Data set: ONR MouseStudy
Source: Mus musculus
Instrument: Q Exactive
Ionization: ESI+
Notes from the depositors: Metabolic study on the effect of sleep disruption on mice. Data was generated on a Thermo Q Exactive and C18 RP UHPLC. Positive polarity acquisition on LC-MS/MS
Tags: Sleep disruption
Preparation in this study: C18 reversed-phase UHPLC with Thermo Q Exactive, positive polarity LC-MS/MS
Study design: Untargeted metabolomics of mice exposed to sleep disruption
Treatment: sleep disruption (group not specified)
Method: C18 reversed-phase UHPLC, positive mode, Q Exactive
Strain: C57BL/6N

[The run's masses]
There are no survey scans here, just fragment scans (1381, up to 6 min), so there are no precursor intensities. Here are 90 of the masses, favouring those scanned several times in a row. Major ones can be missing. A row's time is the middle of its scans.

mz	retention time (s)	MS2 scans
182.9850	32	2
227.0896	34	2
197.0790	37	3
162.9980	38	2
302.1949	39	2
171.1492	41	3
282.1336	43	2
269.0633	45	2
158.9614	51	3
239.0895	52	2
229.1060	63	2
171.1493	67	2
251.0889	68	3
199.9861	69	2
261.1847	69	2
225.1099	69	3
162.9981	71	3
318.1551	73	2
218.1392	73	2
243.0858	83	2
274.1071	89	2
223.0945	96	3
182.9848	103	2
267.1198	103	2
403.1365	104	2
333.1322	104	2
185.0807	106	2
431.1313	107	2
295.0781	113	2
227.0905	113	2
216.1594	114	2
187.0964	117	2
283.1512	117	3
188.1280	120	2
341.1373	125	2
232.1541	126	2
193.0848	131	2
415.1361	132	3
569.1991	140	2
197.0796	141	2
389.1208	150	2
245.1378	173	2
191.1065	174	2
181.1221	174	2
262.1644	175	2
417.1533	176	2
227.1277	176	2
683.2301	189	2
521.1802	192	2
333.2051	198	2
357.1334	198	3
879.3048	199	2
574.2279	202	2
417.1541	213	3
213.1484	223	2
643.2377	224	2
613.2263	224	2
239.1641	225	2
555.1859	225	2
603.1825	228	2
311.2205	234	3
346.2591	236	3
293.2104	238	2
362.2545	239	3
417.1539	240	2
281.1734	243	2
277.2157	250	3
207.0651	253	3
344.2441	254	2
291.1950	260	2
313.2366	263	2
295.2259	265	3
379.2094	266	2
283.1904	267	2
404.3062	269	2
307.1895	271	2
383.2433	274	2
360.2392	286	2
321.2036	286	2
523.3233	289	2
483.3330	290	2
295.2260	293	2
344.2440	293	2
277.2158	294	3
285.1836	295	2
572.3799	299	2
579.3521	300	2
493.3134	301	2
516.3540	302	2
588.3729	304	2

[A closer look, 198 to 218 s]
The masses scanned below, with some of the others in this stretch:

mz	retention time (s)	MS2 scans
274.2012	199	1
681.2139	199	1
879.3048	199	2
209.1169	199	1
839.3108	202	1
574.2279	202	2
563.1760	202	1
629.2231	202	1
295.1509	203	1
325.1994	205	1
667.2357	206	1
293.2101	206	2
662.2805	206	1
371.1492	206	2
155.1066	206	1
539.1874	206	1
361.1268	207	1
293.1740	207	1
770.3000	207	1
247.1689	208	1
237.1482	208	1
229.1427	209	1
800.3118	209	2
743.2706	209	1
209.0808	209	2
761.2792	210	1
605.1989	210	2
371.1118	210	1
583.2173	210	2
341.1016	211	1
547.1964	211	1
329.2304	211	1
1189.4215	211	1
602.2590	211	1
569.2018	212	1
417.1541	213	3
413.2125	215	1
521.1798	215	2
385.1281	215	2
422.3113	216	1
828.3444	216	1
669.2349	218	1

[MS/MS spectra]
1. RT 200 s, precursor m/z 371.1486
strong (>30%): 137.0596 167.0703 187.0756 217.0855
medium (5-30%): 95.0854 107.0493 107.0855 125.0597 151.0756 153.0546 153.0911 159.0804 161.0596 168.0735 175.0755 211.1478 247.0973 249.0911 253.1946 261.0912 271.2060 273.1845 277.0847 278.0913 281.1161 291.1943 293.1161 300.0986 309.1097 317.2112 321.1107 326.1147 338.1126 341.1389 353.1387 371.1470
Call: Composition C21H23O6+; not identified further.

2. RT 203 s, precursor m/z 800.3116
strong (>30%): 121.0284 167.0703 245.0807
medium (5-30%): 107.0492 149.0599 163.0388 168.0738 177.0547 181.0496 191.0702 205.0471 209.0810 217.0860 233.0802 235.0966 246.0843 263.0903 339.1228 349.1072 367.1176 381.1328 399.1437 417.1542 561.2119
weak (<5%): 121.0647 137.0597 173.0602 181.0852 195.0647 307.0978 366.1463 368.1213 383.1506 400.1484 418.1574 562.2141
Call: Likely formula C40H46O16 ([M+NH4]+, ion C40H50NO16+).
Candidates for C40H46O16 [M+NH4]+, with the chance of each: G b S r S acetate, COc1cc(C(OC(C)=O)C(COC(C)=O)Oc2c(OC)cc(C3OCC4C(c5cc(OC)c(OC(C)=O)c(OC)c5)OCC34)cc2OC)ccc1OC(C)=O: 0.16 | COc1cc(C2OCC3C(c4cc(OC)c(OC(COC(C)=O)C(OC(C)=O)c5cc(OC)c(OC(C)=O)c(OC)c5)c(OC)c4)OCC23)ccc1OC(C)=O (in silico): 0.03 | other: 0.81

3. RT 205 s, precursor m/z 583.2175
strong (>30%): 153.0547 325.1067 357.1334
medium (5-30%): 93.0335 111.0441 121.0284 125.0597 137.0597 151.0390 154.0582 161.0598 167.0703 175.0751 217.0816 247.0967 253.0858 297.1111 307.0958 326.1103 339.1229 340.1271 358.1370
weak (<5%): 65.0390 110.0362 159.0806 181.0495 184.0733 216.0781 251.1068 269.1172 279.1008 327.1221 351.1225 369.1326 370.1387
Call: Best ion formula, uncertain: C31H35O11+.

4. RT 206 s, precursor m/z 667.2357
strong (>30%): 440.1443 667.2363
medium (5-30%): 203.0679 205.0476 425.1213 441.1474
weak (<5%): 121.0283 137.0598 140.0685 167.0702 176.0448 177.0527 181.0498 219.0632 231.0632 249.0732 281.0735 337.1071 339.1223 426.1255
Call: [M+Na]+ of C33H40O13; a weak lead is COc1cc(C(O)C(CO)Oc2c(OC)cc(C3OCC4C(c5cc(OC)c(O)c(OC)c5)OCC34)cc2OC)cc(OC)c1O or something close to it.
Candidates for C33H40O13 [M+Na]+, with the chance of each: COc1cc(C(O)C(CO)Oc2c(OC)cc(C3OCC4C(c5cc(OC)c(O)c(OC)c5)OCC34)cc2OC)cc(OC)c1O: 0.32 | COc1cc(C2OCC3C(c4cc(OC)c(OC(CO)C(O)c5ccc(OC)c(O)c5OC)c(OC)c4)OCC23)cc(OC)c1O: 0.21 | other: 0.47

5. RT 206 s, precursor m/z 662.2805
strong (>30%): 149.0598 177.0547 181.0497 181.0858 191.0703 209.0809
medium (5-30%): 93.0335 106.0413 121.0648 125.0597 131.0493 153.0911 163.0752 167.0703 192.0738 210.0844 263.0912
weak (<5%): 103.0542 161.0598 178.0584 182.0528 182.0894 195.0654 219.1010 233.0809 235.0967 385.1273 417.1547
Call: Comes out with scan 4, and the two masses fit one molecule, C33H40O13, as [M+Na]+ there and [M+NH4]+ here. The ion is then C33H44NO13+.

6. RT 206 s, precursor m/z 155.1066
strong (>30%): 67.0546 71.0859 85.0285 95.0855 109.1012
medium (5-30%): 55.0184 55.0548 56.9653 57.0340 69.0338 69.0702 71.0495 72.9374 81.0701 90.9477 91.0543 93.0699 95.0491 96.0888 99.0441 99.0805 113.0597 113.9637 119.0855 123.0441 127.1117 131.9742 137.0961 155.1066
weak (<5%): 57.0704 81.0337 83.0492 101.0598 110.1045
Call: Composition C9H15O2+; not identified further.

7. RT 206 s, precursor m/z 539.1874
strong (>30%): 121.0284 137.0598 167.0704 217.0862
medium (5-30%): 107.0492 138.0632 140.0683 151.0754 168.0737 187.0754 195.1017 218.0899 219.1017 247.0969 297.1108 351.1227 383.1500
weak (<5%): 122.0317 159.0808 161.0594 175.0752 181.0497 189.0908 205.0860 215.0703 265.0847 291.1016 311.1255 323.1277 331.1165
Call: Best ion formula, uncertain: C29H31O10+. This scan alone may not settle the call.

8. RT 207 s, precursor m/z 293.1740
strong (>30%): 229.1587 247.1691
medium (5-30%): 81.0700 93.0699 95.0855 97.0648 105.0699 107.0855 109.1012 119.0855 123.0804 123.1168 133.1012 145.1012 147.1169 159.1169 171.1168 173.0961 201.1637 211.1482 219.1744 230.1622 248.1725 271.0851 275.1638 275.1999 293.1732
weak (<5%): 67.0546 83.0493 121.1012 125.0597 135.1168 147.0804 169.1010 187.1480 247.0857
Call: Likely formula C17H24O4 ([M+H]+, ion C17H25O4+).
Candidates for C17H24O4 [M+H]+, with the chance of each: Aquilarabietic acid K, CC1(C(=O)O)CCCC2(C)C3CCC(=O)CC3C(=O)CC12: 0.43 | CC1(C(=O)O)CCCC2(C)C3CCC(=O)C(O)=C3CCC12: 0.05 | CC1(C(=O)O)CCCC2(C)C1CCC13OC1C(=O)CCC23: 0.04 | CC1(C(=O)O)CCCC2(C)C1CCC1=CC(=O)CCC12O: 0.03 | CC1(C(=O)O)CCCC2(C)C3CC(O)C(=O)C=C3CCC12 (in silico): 0.03 | other: 0.42

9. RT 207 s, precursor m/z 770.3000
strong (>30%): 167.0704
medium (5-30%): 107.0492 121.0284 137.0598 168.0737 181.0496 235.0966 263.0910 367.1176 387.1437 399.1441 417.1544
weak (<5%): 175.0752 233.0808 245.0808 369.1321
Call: Likely formula C39H44O15 ([M+NH4]+, ion C39H48NO15+).
Candidates for C39H44O15 [M+NH4]+, with the chance of each: COc1cc(C(O)C(CO)Oc2c(OC)cc(C3OCC(C(O)c4cc(OC)c(O)c(OC)c4)C3COC(=O)c3ccc(O)cc3)cc2OC)ccc1O: 0.20 | other: 0.80

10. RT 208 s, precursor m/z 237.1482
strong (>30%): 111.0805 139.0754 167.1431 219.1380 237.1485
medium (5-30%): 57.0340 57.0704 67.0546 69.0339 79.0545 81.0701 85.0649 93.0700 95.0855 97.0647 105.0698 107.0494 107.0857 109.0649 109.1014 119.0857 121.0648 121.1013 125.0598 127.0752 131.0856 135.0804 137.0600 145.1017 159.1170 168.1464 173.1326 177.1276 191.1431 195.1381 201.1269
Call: Composition C14H21O3+; not identified further.

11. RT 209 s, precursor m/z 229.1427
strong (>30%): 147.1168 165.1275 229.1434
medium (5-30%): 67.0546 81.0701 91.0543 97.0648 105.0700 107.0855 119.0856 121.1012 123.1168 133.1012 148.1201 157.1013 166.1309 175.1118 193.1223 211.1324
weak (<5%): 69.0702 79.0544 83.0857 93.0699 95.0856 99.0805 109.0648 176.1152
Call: C12H20O4, [M+H]+: FA 12:2;O2 or an isomer (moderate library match). Only the carbons, unsaturation and extra oxygens of the chain are known.

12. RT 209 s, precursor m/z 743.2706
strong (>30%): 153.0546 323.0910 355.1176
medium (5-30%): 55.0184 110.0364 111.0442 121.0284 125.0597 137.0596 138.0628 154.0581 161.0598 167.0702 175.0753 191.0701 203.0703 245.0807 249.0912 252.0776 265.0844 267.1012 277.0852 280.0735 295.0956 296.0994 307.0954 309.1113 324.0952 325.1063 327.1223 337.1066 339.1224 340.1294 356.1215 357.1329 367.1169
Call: Best ion formula, uncertain: C41H43O13+. Another ion of the same compound would help confirm this.

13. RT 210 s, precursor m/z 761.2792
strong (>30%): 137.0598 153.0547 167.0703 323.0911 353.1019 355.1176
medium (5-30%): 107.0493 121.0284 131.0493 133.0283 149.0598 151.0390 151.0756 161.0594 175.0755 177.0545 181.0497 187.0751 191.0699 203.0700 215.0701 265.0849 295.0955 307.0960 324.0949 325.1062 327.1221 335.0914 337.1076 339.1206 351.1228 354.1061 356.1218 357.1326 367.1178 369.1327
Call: Best ion formula, uncertain: C41H45O14+.

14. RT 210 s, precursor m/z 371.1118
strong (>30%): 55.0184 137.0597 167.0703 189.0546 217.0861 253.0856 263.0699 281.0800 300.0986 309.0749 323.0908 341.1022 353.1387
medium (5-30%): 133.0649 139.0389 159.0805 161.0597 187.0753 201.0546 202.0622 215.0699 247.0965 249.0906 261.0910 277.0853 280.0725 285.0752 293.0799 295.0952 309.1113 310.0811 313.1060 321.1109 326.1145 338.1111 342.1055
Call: Best ion formula, uncertain: C20H19O7+.

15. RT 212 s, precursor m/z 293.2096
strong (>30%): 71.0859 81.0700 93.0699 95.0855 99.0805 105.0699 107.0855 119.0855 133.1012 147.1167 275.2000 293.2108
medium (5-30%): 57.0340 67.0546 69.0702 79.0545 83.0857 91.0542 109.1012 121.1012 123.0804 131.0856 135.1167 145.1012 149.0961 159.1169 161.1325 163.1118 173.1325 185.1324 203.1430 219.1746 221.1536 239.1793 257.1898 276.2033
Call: Composition C18H29O3+; not identified further.

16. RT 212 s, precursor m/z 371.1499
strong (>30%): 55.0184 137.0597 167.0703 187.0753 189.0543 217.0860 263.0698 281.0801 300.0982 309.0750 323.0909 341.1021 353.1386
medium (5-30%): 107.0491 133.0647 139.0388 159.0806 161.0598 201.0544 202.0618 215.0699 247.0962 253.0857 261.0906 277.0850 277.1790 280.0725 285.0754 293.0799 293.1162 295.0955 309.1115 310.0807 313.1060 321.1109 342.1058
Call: Best ion formula, uncertain: C21H23O6+.

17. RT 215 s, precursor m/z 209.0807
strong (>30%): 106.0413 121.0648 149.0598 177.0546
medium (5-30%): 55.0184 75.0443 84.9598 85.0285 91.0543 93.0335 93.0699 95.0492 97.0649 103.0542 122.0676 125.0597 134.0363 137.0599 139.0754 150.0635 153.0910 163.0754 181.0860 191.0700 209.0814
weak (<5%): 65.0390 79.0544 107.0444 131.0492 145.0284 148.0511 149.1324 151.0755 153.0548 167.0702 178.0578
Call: Composition C11H13O4+; not identified further.

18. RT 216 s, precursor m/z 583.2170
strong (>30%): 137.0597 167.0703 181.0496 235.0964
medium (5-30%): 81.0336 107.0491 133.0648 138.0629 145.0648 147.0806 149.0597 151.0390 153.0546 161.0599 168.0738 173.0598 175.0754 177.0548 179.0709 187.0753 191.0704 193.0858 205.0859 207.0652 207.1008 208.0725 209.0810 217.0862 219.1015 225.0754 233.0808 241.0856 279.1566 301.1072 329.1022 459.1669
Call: Likely formula C31H34O11 ([M+H]+, ion C31H35O11+).

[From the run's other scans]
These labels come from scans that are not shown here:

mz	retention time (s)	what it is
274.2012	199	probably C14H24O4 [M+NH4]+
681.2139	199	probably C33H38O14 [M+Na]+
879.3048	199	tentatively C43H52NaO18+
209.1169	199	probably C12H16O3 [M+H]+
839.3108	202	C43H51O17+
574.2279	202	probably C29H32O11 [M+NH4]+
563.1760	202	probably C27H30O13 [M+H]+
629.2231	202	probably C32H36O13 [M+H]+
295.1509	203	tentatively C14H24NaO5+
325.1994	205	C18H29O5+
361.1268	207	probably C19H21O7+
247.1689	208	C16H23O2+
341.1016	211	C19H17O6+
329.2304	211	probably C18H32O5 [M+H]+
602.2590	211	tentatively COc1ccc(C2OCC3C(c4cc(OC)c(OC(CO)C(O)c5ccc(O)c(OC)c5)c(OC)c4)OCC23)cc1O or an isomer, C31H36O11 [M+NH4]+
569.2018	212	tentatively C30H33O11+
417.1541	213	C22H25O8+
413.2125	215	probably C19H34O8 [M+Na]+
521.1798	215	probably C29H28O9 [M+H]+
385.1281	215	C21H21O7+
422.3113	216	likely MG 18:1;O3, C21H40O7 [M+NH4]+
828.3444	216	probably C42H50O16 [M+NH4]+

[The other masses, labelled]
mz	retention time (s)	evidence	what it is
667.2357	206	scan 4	tentatively COc1cc(C(O)C(CO)Oc2c(OC)cc(C3OCC4C(c5cc(OC)c(O)c(OC)c5)OCC34)cc2OC)cc(OC)c1O or an isomer, C33H40O13 [M+Na]+
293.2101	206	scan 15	C18H29O3+
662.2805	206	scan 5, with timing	probably [M+NH4]+ of the molecule that gives 667.2357 (C33H40O13)
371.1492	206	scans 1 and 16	C21H23O6+
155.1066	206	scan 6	C9H15O2+
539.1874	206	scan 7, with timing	probably [M+H-H2O]+ of the molecule that gives 574.2279 (C29H32O11)
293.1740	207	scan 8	probably C17H24O4 [M+H]+
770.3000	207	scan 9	probably C39H44O15 [M+NH4]+
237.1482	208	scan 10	C14H21O3+
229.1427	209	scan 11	tentatively FA 12:2;O2 or an isomer, C12H20O4 [M+H]+
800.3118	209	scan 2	probably C40H46O16 [M+NH4]+
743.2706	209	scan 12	tentatively C41H43O13+
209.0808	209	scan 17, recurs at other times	C11H13O4+ (perhaps background, or a peak's tail)
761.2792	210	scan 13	tentatively C41H45O14+
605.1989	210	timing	probably [M+Na]+ of the molecule that gives 583.2173 (C31H34O11)
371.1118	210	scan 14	tentatively C20H19O7+
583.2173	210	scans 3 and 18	probably C31H34O11 [M+H]+
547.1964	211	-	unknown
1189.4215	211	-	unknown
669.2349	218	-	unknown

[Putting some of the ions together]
- At 202 s, 2 masses probably come from one molecule, C29H32O11: 574.2279 [M+NH4]+ and 539.1874 [M+H-H2O]+.
- At 206 s, 2 masses probably come from one molecule, tentatively COc1cc(C(O)C(CO)Oc2c(OC)cc(C3OCC4C(c5cc(OC)c(O)c(OC)c5)OCC34)cc2OC)cc(OC)c1O or an isomer (C33H40O13): 667.2357 [M+Na]+ and 662.2805 [M+NH4]+.
- At 210 s, 2 masses probably come from one molecule, C31H34O11: 583.2173 [M+H]+ and 605.1989 [M+Na]+.